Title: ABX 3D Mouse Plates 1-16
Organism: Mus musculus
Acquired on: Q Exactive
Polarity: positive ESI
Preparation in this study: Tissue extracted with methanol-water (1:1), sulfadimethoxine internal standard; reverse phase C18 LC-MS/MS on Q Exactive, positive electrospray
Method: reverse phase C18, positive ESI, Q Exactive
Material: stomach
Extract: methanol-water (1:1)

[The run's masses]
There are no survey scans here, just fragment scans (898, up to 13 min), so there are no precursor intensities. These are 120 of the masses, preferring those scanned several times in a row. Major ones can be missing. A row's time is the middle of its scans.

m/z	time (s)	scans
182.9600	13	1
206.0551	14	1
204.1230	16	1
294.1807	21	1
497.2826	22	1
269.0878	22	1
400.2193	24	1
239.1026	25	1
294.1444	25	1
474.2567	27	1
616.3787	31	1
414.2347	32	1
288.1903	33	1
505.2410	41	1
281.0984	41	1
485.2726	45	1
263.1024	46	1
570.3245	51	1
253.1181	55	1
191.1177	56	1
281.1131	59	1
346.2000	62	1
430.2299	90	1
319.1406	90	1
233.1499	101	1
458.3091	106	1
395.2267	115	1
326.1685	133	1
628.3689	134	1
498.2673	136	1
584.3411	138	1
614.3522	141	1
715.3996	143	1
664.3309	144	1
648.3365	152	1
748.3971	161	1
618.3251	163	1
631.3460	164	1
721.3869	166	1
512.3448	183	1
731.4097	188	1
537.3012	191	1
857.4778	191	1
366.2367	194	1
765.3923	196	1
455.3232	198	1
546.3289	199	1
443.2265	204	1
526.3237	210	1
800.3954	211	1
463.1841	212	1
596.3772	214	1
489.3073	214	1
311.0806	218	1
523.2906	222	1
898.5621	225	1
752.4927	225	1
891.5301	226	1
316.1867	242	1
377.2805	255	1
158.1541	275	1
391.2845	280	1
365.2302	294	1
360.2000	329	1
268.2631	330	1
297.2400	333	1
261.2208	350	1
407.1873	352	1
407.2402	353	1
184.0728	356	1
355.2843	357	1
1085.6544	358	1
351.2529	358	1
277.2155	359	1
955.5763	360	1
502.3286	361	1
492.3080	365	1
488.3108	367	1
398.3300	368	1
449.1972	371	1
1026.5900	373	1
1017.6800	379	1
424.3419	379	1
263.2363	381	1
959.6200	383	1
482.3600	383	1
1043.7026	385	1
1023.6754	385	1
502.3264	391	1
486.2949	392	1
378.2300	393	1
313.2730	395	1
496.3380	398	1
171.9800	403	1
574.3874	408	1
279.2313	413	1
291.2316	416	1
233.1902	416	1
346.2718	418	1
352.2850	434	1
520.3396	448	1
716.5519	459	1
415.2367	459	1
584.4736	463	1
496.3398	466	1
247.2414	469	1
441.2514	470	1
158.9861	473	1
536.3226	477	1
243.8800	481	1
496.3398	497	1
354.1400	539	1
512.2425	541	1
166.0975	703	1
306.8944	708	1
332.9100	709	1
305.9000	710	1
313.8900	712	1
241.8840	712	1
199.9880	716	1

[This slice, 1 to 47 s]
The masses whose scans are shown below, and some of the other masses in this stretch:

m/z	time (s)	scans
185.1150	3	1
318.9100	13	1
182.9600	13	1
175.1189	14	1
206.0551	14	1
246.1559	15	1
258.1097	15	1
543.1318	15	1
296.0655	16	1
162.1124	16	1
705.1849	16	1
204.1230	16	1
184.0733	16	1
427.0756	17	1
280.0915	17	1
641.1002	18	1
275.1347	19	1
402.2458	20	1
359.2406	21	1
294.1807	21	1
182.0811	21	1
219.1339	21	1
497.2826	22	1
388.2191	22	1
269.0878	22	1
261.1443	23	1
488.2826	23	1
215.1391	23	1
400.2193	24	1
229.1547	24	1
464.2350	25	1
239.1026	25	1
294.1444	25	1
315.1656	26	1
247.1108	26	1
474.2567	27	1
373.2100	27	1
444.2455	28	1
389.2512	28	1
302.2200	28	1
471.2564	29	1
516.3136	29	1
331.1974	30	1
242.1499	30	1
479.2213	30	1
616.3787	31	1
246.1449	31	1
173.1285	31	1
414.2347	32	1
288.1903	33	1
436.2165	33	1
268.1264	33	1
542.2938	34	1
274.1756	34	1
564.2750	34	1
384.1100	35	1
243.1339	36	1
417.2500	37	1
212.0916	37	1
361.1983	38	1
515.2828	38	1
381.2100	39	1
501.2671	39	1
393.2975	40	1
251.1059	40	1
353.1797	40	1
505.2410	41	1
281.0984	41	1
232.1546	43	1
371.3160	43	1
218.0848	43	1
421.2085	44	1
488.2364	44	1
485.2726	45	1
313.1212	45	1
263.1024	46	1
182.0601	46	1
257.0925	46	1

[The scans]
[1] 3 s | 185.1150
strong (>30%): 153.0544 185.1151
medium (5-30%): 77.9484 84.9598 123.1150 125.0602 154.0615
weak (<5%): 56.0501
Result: Small ions: 125.0602 C7H9O2+.

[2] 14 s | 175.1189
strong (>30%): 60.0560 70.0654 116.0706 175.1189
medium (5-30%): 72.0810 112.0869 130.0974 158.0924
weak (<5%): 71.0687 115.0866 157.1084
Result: [M+H]+, C6H14N4O2, N=C(N)NCCCC(N)C(=O)O, Arginine [level 2].
Peak formulas, by exact mass:
  70.0654: C4H8N+
  72.0810: C4H10N+
  112.0869: C5H10N3+
  115.0866: C5H11N2O+
  116.0706: C5H10NO2+ (piece *CCCC(N)C(=O)O)
  130.0974: C5H12N3O+
  157.1084: C6H13N4O+
  158.0924: C6H12N3O2+
  175.1189: C6H15N4O2+ precursor

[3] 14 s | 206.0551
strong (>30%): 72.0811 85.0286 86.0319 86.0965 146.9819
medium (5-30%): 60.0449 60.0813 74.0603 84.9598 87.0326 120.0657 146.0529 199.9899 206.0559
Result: Tentatively Phosphocholine, C[N+](C)(C)CCOP(=O)([O-])O (C5H14NO4P, [M+Na]+). Confidence 0.64.
Possible structures for C5H14NO4P [M+Na]+ (probability):
  Phosphocholine, C[N+](C)(C)CCOP(=O)([O-])O (0.64)
  other (0.36)
Peak formulas, by exact mass:
  60.0449: C2H6NO+
  60.0813: C3H10N+
  72.0811: C4H10N+
  74.0603: C3H8NO+
  86.0965: C5H12N+
  146.9819: C2H5NaO4P+
  206.0559: C5H14NNaO4P+ precursor

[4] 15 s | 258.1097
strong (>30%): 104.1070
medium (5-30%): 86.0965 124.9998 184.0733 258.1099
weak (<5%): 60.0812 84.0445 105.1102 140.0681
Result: C8H21NO6P, seen as [M]+. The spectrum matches Glycero-3-phosphocholine, C[N+](C)(C)CCOP(=O)(O)OCC(O)CO (MSI level 2).
Peak formulas, by exact mass:
  60.0812: C3H10N+
  86.0965: C5H12N+
  104.1070: C5H14NO+
  124.9998: C2H6O4P+
  184.0733: C5H15NO4P+
  258.1099: C8H21NO6P+ precursor

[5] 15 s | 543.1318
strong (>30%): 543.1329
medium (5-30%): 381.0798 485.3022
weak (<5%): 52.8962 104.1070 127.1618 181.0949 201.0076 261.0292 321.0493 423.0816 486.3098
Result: The ion is C21H28NaO15+. This scan alone may not settle the call.

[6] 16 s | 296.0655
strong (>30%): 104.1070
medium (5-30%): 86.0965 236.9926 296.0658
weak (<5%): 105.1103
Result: [M+K]+ of C8H20NO6P, probably Glycero-3-phosphocholine, C[N+](C)(C)CCOP(=O)([O-])OCC(O)CO. Confidence 0.87.
Possible structures for C8H20NO6P [M+K]+ (probability):
  Glycero-3-phosphocholine, C[N+](C)(C)CCOP(=O)([O-])OCC(O)CO (0.87)
  other (0.13)
Peak formulas, by exact mass:
  86.0965: C5H12N+
  104.1070: C5H14NO+ choline
  236.9926: C5H11KO6P+ (piece *CCOP(=O)([O-])OCC(O)CO)
  296.0658: C8H20KNO6P+ precursor

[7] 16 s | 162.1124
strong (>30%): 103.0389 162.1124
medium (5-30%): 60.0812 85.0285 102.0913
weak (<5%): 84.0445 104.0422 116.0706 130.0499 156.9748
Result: The ion is C7H16NO3+. Confidence 1.00.
Peak formulas, by exact mass:
  60.0812: C3H10N+
  84.0445: C4H6NO+
  85.0285: C4H5O2+
  102.0913: C5H12NO+
  103.0389: C4H7O3+
  116.0706: C5H10NO2+
  162.1124: C7H16NO3+ precursor

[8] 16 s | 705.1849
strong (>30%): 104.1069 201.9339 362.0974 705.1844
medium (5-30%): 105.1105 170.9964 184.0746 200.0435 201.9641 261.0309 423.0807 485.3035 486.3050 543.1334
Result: The ion is C27H38NaO20+. This scan alone may not settle the call. Much of the strong signal is not assigned to this ion.

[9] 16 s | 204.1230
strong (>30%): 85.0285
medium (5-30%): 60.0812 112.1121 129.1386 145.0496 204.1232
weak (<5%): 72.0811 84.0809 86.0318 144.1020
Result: C9H18NO4, seen as [M]+. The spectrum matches Acetylcarnitine, CC(=O)OC(CC(=O)O)C[N+](C)(C)C (MSI level 2). Shorthand CAR 2:0.
Peak formulas, by exact mass:
  60.0812: C3H10N+ protonated trimethylamine
  85.0285: C4H5O2+ acylcarnitine marker
  144.1020: C7H14NO2+
  145.0496: C6H9O4+ (piece *CC(CC(=O)O)OC(C)=O)
  204.1232: C9H18NO4+ precursor

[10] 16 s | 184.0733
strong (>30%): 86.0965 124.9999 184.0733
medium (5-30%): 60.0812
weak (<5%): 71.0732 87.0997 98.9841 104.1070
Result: Appears at about the same time as scan 3, and the two masses fit one molecule, C5H14NO4P, as [M+Na]+ there and [M+H]+ here. That would make the ion C5H15NO4P+.
Possible structures for C5H14NO4P [M]+ (probability):
  Phosphocholine, C[N+](C)(C)CCOP(=O)([O-])O (0.48)
  other (0.52)
Peak formulas, by exact mass:
  60.0812: C3H10N+
  86.0965: C5H12N+
  98.9841: H4O4P+
  124.9999: C2H6O4P+
  184.0733: C5H15NO4P+ precursor

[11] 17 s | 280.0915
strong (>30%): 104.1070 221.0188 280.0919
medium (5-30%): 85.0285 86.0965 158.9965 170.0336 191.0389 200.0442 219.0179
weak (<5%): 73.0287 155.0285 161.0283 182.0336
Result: Elutes with scan 6, and the two masses fit one molecule, C8H20NO6P, as [M+K]+ there and [M+Na]+ here. [M+Na]+ of C8H20NO6P, probably Glycero-3-phosphocholine, C[N+](C)(C)CCOP(=O)([O-])OCC(O)CO. Confidence 0.77.
Possible structures for C8H20NO6P [M+Na]+ (probability):
  Glycero-3-phosphocholine, C[N+](C)(C)CCOP(=O)([O-])OCC(O)CO (0.77)
  beta-glycerylphosphocholine, C[N+](C)(C)CCOP(=O)([O-])OC(CO)CO (0.06)
  other (0.17)
Peak formulas, by exact mass:
  85.0285: C4H5O2+
  86.0965: C5H12N+
  104.1070: C5H14NO+ choline
  221.0188: C5H11NaO6P+ (piece *CCOP(=O)([O-])OCC(O)CO)
  280.0919: C8H20NNaO6P+ precursor

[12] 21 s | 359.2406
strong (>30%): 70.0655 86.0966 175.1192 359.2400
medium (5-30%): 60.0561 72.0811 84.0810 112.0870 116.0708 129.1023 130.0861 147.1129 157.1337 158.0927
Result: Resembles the [M+H]+ spectrum of leucylisoleucylarginine (CCC(C)C(NC(=O)C(N)CC(C)C)C(=O)NC(CCCN=C(N)N)C(=O)O, m/z 401.2871); the precursor differs by -C3H6. So [M+H]+ of C15H30N6O4. Treat the relationship as a lead only.
Peak formulas, by exact mass:
  70.0655: C4H8N+
  72.0811: C4H10N+
  84.0810: C5H10N+
  86.0966: C5H12N+
  112.0870: C5H10N3+
  116.0708: C5H10NO2+
  129.1023: C6H13N2O+
  130.0861: C6H12NO2+
  147.1129: C6H15N2O2+
  157.1337: C8H17N2O+
  158.0927: C6H12N3O2+
  175.1192: C6H15N4O2+
  359.2400: C15H31N6O4+ precursor

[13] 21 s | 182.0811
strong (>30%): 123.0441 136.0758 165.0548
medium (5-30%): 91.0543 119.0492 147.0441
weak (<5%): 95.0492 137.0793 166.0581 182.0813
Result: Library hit: Tyrosine; C9H11NO3; [M+H]+; c1(O)ccc(CC(N)C(=O)O)cc1.
Peak formulas, by exact mass:
  91.0543: C7H7+
  95.0492: C6H7O+
  119.0492: C8H7O+
  123.0441: C7H7O2+
  136.0758: C8H10NO+
  147.0441: C9H7O2+
  165.0548: C9H9O3+
  182.0813: C9H12NO3+ precursor

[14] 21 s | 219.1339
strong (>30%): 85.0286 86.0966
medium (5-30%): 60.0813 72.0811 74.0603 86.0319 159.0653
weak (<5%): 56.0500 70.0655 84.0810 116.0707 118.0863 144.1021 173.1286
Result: Ion C9H19N2O4+, likely [M+H]+ of C9H18N2O4; structure open. Confidence 0.79. Class: Carboxylic acids and derivatives.
Peak formulas, by exact mass:
  60.0813: C3H10N+
  72.0811: C4H10N+
  74.0603: C3H8NO+
  85.0286: C4H5O2+
  86.0966: C5H12N+
  159.0653: C7H11O4+

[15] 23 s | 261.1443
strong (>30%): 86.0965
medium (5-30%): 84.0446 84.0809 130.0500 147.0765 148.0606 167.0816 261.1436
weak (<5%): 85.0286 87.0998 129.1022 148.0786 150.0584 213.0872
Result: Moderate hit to Leu-Glu, CC(C)CC(N)C(=O)NC(CCC(=O)O)C(=O)O; C11H20N2O5 as [M+H]+. The formula is firmer than the structure.
Peak formulas, by exact mass:
  84.0446: C4H6NO+
  84.0809: C5H10N+
  85.0286: C4H5O2+
  86.0965: C5H12N+
  129.1022: C6H13N2O+
  130.0500: C5H8NO3+
  147.0765: C5H11N2O3+
  148.0606: C5H10NO4+
  261.1436: C11H21N2O5+ precursor

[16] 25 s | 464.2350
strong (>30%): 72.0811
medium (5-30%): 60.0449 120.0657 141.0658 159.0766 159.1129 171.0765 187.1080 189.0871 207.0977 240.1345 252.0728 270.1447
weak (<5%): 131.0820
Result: Ion C18H34N5O9+, likely [M+H]+ of C18H33N5O9; structure open. Confidence 0.97.
Possible structures for C18H33N5O9 [M+H]+ (probability):
  CC(N)C(=O)NC(CO)C(=O)NC(C(=O)NC(CO)C(=O)NC(C(=O)O)C(C)O)C(C)C (in silico) (0.12)
  other (0.88)
Peak formulas, by exact mass:
  60.0449: C2H6NO+
  72.0811: C4H10N+
  120.0657: C4H10NO3+
  131.0820: C5H11N2O2+
  141.0658: C6H9N2O2+
  159.0766: C6H11N2O3+
  159.1129: C7H15N2O2+
  171.0765: C7H11N2O3+
  187.1080: C8H15N2O3+
  189.0871: C7H13N2O4+
  207.0977: C7H15N2O5+
  240.1345: C11H18N3O3+
  252.0728: C9H10N5O4+
  270.1447: C12H20N3O4+

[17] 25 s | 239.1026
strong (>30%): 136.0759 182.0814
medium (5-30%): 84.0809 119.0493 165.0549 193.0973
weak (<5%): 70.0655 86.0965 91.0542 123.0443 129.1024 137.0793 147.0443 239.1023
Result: [M+H]+, C11H14N2O4, c1cc(O)ccc1CC(NC(=O)CN)C(=O)O, Gly-Tyr [level 2].
Peak formulas, by exact mass:
  70.0655: C4H8N+
  84.0809: C5H10N+
  86.0965: C5H12N+
  91.0542: C7H7+ benzyl/tropylium
  119.0493: C8H7O+
  123.0443: C7H7O2+
  136.0759: C8H10NO+ tyrosine immonium
  147.0443: C9H7O2+
  165.0549: C9H9O3+ (piece *C(Cc1ccc(O)cc1)C(=O)O)
  182.0814: C9H12NO3+ (piece *NC(Cc1ccc(O)cc1)C(=O)O)
  193.0973: C10H13N2O2+
  239.1023: C11H15N2O4+ precursor

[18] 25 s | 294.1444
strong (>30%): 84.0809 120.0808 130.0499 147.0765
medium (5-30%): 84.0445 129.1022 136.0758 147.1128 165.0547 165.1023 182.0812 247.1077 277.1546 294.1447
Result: Tentative: Phe-Gln (C14H19N3O4, [M+H]+), NC(=O)CCC(NC(=O)C(N)Cc1ccccc1)C(=O)O, or a close isomer.
Peak formulas, by exact mass:
  84.0445: C4H6NO+
  84.0809: C5H10N+
  120.0808: C8H10N+
  129.1022: C6H13N2O+
  130.0499: C5H8NO3+
  147.0765: C5H11N2O3+
  147.1128: C6H15N2O2+
  165.1023: C9H13N2O+
  294.1447: C14H20N3O4+ precursor

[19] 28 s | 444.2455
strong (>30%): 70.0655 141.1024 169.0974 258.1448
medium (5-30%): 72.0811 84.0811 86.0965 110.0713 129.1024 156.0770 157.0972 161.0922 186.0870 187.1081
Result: Ion C19H34N5O7+, likely [M+H]+ of C19H33N5O7; structure open. Confidence 0.97. Class: Polypeptides.
Possible structures for C19H33N5O7 [M+H]+ (probability):
  CC(NC(=O)C(C)NC(=O)C1CCCN1C(=O)C(CO)NC(=O)C(N)C(C)C)C(=O)O (in silico) (0.13)
  other (0.87)
Peak formulas, by exact mass:
  70.0655: C4H8N+
  72.0811: C4H10N+
  84.0811: C5H10N+
  86.0965: C5H12N+
  110.0713: C5H8N3+
  129.1024: C6H13N2O+
  141.1024: C7H13N2O+
  156.0770: C6H10N3O2+
  157.0972: C7H13N2O2+
  161.0922: C6H13N2O3+
  169.0974: C8H13N2O2+
  186.0870: C7H12N3O3+
  187.1081: C8H15N2O3+
  258.1448: C11H20N3O4+

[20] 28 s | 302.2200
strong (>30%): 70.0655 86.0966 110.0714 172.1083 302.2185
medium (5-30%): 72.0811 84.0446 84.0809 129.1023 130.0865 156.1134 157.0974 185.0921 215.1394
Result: Best ion formula, uncertain: C13H28N5O3+. Confidence 0.55.
Peak formulas, by exact mass:
  70.0655: C4H8N+
  72.0811: C4H10N+
  84.0446: C4H6NO+
  84.0809: C5H10N+
  86.0966: C5H12N+
  110.0714: C5H8N3+
  129.1023: C6H13N2O+
  130.0865: C6H12NO2+
  156.1134: C7H14N3O+
  157.0974: C7H13N2O2+
  172.1083: C7H14N3O2+
  185.0921: C8H13N2O3+
  215.1394: C10H19N2O3+
  302.2185: C13H28N5O3+ precursor

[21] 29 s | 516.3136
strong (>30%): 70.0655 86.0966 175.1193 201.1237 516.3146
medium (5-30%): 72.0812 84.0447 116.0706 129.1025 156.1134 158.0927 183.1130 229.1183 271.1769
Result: Ion C22H42N7O7+, likely [M+H]+ of C22H41N7O7; structure open. Confidence 0.95.
Possible structures for C22H41N7O7 [M+H]+ (probability):
  CCC(C)C(NC(=O)C(NC(=O)C(N)CCC(=O)O)C(C)C)C(=O)NC(CCCNC(=N)N)C(=O)O (in silico) (0.13)
  other (0.87)
Peak formulas, by exact mass:
  70.0655: C4H8N+
  72.0812: C4H10N+
  84.0447: C4H6NO+
  86.0966: C5H12N+
  116.0706: C5H10NO2+
  129.1025: C6H13N2O+
  156.1134: C7H14N3O+
  158.0927: C6H12N3O2+
  175.1193: C6H15N4O2+
  183.1130: C9H15N2O2+
  201.1237: C9H17N2O3+
  229.1183: C10H17N2O4+
  271.1769: C12H23N4O3+
  516.3146: C22H42N7O7+ precursor

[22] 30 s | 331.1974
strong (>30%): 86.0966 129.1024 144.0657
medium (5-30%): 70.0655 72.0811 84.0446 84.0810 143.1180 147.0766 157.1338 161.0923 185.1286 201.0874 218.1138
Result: Ion C14H27N4O5+, likely [M+H]+ of C14H26N4O5; structure open. Confidence 0.99.
Peak formulas, by exact mass:
  70.0655: C4H8N+
  72.0811: C4H10N+
  84.0446: C4H6NO+
  84.0810: C5H10N+
  86.0966: C5H12N+
  129.1024: C6H13N2O+
  143.1180: C7H15N2O+
  144.0657: C6H10NO3+
  147.0766: C5H11N2O3+
  157.1338: C8H17N2O+
  161.0923: C6H13N2O3+
  185.1286: C9H17N2O2+
  201.0874: C8H13N2O4+
  218.1138: C8H16N3O4+

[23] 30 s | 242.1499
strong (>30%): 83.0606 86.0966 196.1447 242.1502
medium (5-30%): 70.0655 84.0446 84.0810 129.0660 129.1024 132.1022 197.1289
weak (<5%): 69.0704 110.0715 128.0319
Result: The ion is C11H20N3O3+. Confidence 0.99. Class: Carboxylic acids and derivatives.
Peak formulas, by exact mass:
  70.0655: C4H8N+
  83.0606: C4H7N2+
  84.0446: C4H6NO+
  84.0810: C5H10N+
  86.0966: C5H12N+
  129.0660: C5H9N2O2+
  129.1024: C6H13N2O+
  132.1022: C6H14NO2+
  196.1447: C10H18N3O+
  197.1289: C10H17N2O2+
  242.1502: C11H20N3O3+ precursor

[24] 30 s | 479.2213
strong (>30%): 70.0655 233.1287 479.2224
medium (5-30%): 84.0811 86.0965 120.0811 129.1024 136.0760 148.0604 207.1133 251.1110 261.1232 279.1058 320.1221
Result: Tentative formulas, best first: C24H35N2O6S+ 0.55. Under C24H35N2O6S+: assigned product ions: 279.1058 C15H19O3S+, 261.1232 C14H17N2O3+, 251.1110 C14H19O2S+, 233.1287 C13H17N2O2+, 207.1133 C11H15N2O2+, 148.0604 C5H10NO4+, 136.0760 C8H10NO+, 129.1024 C6H13N2O+, 120.0811 C8H10N+, 86.0965 C5H12N+, 84.0811 C5H10N+, 70.0655 C4H8N+.

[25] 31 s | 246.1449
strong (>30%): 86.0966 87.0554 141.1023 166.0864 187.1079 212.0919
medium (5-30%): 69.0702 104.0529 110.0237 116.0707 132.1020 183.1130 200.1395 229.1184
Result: Ion C10H20N3O4+, likely [M+H]+ of C10H19N3O4; structure open. Confidence 0.98. Class: Carboxylic acids and derivatives.
Possible structures for C10H19N3O4 [M+H]+ (probability):
  Asparaginyl-Isoleucine, CCC(C)C(NC(=O)C(N)CC(N)=O)C(=O)O (0.18)
  Asn-Leu, CC(C)CC(NC(=O)C(N)CC(N)=O)C(=O)O (0.04)
  other (0.78)
Peak formulas, by exact mass:
  69.0702: C5H9+
  86.0966: C5H12N+
  87.0554: C3H7N2O+
  110.0237: C5H4NO2+
  116.0707: C5H10NO2+
  132.1020: C6H14NO2+
  141.1023: C7H13N2O+
  166.0864: C9H12NO2+
  183.1130: C9H15N2O2+
  187.1079: C8H15N2O3+
  200.1395: C9H18N3O2+
  229.1184: C10H17N2O4+

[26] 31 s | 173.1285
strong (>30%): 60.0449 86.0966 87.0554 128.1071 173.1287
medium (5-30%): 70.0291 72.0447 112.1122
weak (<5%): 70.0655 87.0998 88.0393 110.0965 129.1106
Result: The ion is C8H17N2O2+. Confidence 1.00.
Peak formulas, by exact mass:
  60.0449: C2H6NO+
  70.0291: C3H4NO+
  70.0655: C4H8N+
  72.0447: C3H6NO+
  86.0966: C5H12N+
  87.0554: C3H7N2O+
  112.1122: C7H14N+
  128.1071: C7H14NO+
  173.1287: C8H17N2O2+ precursor

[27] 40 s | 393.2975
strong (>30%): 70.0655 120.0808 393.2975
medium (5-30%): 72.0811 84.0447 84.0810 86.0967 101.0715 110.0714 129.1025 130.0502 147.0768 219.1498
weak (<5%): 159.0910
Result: Small ions: 147.0768 C5H11N2O3+, 130.0502 C5H8NO3+, 129.1025 C6H13N2O+, 120.0808 C8H10N+, 110.0714 C5H8N3+, 101.0715 C4H9N2O+, 86.0967 C5H12N+, 84.0810 C5H10N+, 84.0447 C4H6NO+, 72.0811 C4H10N+, 70.0655 C4H8N+.

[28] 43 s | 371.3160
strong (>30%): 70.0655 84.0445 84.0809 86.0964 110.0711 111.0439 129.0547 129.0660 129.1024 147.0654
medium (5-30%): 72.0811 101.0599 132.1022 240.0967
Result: Small ions: 147.0654 C6H11O4+, 132.1022 C6H14NO2+, 129.1024 C6H13N2O+, 129.0660 C5H9N2O2+, 129.0547 C6H9O3+, 110.0711 C5H8N3+, 101.0599 C5H9O2+, 86.0964 C5H12N+, 84.0809 C5H10N+, 84.0445 C4H6NO+, 72.0811 C4H10N+, 70.0655 C4H8N+.

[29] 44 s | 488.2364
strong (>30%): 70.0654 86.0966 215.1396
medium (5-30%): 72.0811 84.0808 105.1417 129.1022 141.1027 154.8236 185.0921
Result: Best ion formula, uncertain: C20H34N5O9+. This scan alone may not settle the call. Confidence 0.72.
Peak formulas, by exact mass:
  70.0654: C4H8N+
  72.0811: C4H10N+
  84.0808: C5H10N+
  86.0966: C5H12N+
  129.1022: C6H13N2O+
  141.1027: C7H13N2O+
  185.0921: C8H13N2O3+
  215.1396: C10H19N2O3+

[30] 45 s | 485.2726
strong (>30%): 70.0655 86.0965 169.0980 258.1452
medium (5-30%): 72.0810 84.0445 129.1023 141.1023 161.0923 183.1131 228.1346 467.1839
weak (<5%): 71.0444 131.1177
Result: Ion C21H37N6O7+, likely [M+H]+ of C21H36N6O7; structure open. Confidence 0.82.
Peak formulas, by exact mass:
  70.0655: C4H8N+
  72.0810: C4H10N+
  84.0445: C4H6NO+
  86.0965: C5H12N+
  129.1023: C6H13N2O+
  131.1177: C6H15N2O+
  141.1023: C7H13N2O+
  161.0923: C6H13N2O3+
  169.0980: C8H13N2O2+
  183.1131: C9H15N2O2+
  228.1346: C10H18N3O3+
  258.1452: C11H20N3O4+

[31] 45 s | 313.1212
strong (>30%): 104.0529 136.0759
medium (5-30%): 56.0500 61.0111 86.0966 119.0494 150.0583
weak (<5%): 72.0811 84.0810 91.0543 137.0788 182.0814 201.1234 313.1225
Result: [M+H]+ of C14H20N2O4S; probably Methionyl-tyrosine, CSCCC(N)C(=O)NC(Cc1ccc(O)cc1)C(=O)O or a near isomer. Confidence 0.74. Class: Carboxylic acids and derivatives.
Peak formulas, by exact mass:
  56.0500: C3H6N+
  61.0111: C2H5S+
  72.0811: C4H10N+
  84.0810: C5H10N+
  86.0966: C5H12N+
  104.0529: C4H10NS+
  119.0494: C8H7O+
  136.0759: C8H10NO+
  150.0583: C5H12NO2S+
  182.0814: C9H12NO3+
  313.1225: C14H21N2O4S+ precursor

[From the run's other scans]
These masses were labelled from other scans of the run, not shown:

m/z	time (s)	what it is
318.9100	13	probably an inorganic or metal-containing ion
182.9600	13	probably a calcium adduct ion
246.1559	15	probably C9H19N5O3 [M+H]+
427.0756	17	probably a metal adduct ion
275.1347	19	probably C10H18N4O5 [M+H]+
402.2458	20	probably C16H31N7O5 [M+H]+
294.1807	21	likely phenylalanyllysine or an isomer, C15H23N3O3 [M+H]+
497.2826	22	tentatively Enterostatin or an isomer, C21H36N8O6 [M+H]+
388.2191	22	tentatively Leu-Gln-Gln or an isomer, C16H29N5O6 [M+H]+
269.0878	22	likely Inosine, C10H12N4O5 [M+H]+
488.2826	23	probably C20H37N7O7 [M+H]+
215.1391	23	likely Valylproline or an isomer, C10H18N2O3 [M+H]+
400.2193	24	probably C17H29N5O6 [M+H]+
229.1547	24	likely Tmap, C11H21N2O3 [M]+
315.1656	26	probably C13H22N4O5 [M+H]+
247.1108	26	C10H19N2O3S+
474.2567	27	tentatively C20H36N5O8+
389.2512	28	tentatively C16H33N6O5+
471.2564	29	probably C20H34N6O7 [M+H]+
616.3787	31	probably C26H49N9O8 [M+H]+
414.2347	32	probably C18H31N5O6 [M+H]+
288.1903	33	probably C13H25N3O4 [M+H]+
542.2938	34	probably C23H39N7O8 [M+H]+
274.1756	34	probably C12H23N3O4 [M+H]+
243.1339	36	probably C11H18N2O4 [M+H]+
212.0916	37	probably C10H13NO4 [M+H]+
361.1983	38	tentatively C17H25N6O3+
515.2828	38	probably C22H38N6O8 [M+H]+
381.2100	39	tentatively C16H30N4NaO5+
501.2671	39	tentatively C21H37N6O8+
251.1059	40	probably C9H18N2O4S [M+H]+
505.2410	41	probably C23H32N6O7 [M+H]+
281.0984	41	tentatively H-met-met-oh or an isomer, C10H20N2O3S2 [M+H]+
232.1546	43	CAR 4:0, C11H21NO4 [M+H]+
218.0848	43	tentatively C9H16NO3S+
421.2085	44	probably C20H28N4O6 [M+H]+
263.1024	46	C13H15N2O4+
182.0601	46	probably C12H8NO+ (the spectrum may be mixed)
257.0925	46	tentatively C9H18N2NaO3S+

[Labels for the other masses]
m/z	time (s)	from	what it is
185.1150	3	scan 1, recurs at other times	not assigned (perhaps background, or a peak's tail)
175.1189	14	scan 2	putatively Arginine, C6H14N4O2 [M+H]+
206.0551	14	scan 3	tentatively Phosphocholine, C5H14NO4P [M+Na]+
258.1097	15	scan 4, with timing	putatively Glycero-3-phosphocholine, C8H21NO6P [M]+, though it may just be [M+H]+ of the molecule that gives 280.0915 (likely Glycero-3-phosphocholine)
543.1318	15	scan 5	probably C21H28NaO15+
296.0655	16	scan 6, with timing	probably [M+K]+ of the molecule that gives 280.0915 (likely Glycero-3-phosphocholine)
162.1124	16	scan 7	C7H16NO3+
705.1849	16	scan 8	probably C27H38NaO20+ (the spectrum may be mixed)
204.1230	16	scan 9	putatively Acetylcarnitine, C9H18NO4 [M]+
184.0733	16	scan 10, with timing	probably [M+H]+ of the molecule that gives 206.0551 (tentatively Phosphocholine)
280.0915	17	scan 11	likely Glycero-3-phosphocholine, C8H20NO6P [M+Na]+
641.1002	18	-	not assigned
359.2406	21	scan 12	probably C15H30N6O4 [M+H]+
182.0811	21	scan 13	putatively Tyrosine, C9H11NO3 [M+H]+
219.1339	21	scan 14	probably C9H18N2O4 [M+H]+
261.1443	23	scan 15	tentatively Leu-Glu or an isomer, C11H20N2O5 [M+H]+
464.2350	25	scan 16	probably C18H33N5O9 [M+H]+
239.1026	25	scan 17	putatively Gly-Tyr, C11H14N2O4 [M+H]+
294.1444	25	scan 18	tentatively Phe-Gln or an isomer, C14H19N3O4 [M+H]+
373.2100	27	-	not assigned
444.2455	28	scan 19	probably C19H33N5O7 [M+H]+
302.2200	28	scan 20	tentatively C13H28N5O3+
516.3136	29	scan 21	probably C22H41N7O7 [M+H]+
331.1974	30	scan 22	probably C14H26N4O5 [M+H]+
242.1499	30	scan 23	C11H20N3O3+
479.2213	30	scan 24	not assigned
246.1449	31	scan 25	probably C10H19N3O4 [M+H]+
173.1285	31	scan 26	C8H17N2O2+
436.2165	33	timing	probably [M+Na]+ of the molecule that gives 414.2347 (C18H31N5O6)
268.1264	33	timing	probably [M+Na]+ of the molecule that gives 246.1449 (C10H19N3O4)
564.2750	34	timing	probably [M+Na]+ of the molecule that gives 542.2938 (C23H39N7O8)
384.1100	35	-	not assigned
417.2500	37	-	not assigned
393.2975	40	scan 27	not assigned
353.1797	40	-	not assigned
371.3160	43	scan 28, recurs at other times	not assigned (perhaps background, or a peak's tail)
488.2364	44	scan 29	tentatively C20H34N5O9+
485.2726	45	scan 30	probably C21H36N6O7 [M+H]+
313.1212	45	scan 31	likely Methionyl-tyrosine or an isomer, C14H20N2O4S [M+H]+

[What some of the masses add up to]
- At 14 s, 2 masses probably come from one molecule, tentatively Phosphocholine (C5H14NO4P): 206.0551 [M+Na]+ and 184.0733 [M+H]+.
- At 17 s, 2 masses probably come from one molecule, likely Glycero-3-phosphocholine (C8H20NO6P): 280.0915 [M+Na]+ and 296.0655 [M+K]+.
- At 31 s, 2 masses probably come from one molecule, C10H19N3O4: 246.1449 [M+H]+ and 268.1264 [M+Na]+.
- At 32 s, 2 masses probably come from one molecule, C18H31N5O6: 414.2347 [M+H]+ and 436.2165 [M+Na]+.
- At 34 s, 2 masses probably come from one molecule, C23H39N7O8: 542.2938 [M+H]+ and 564.2750 [M+Na]+.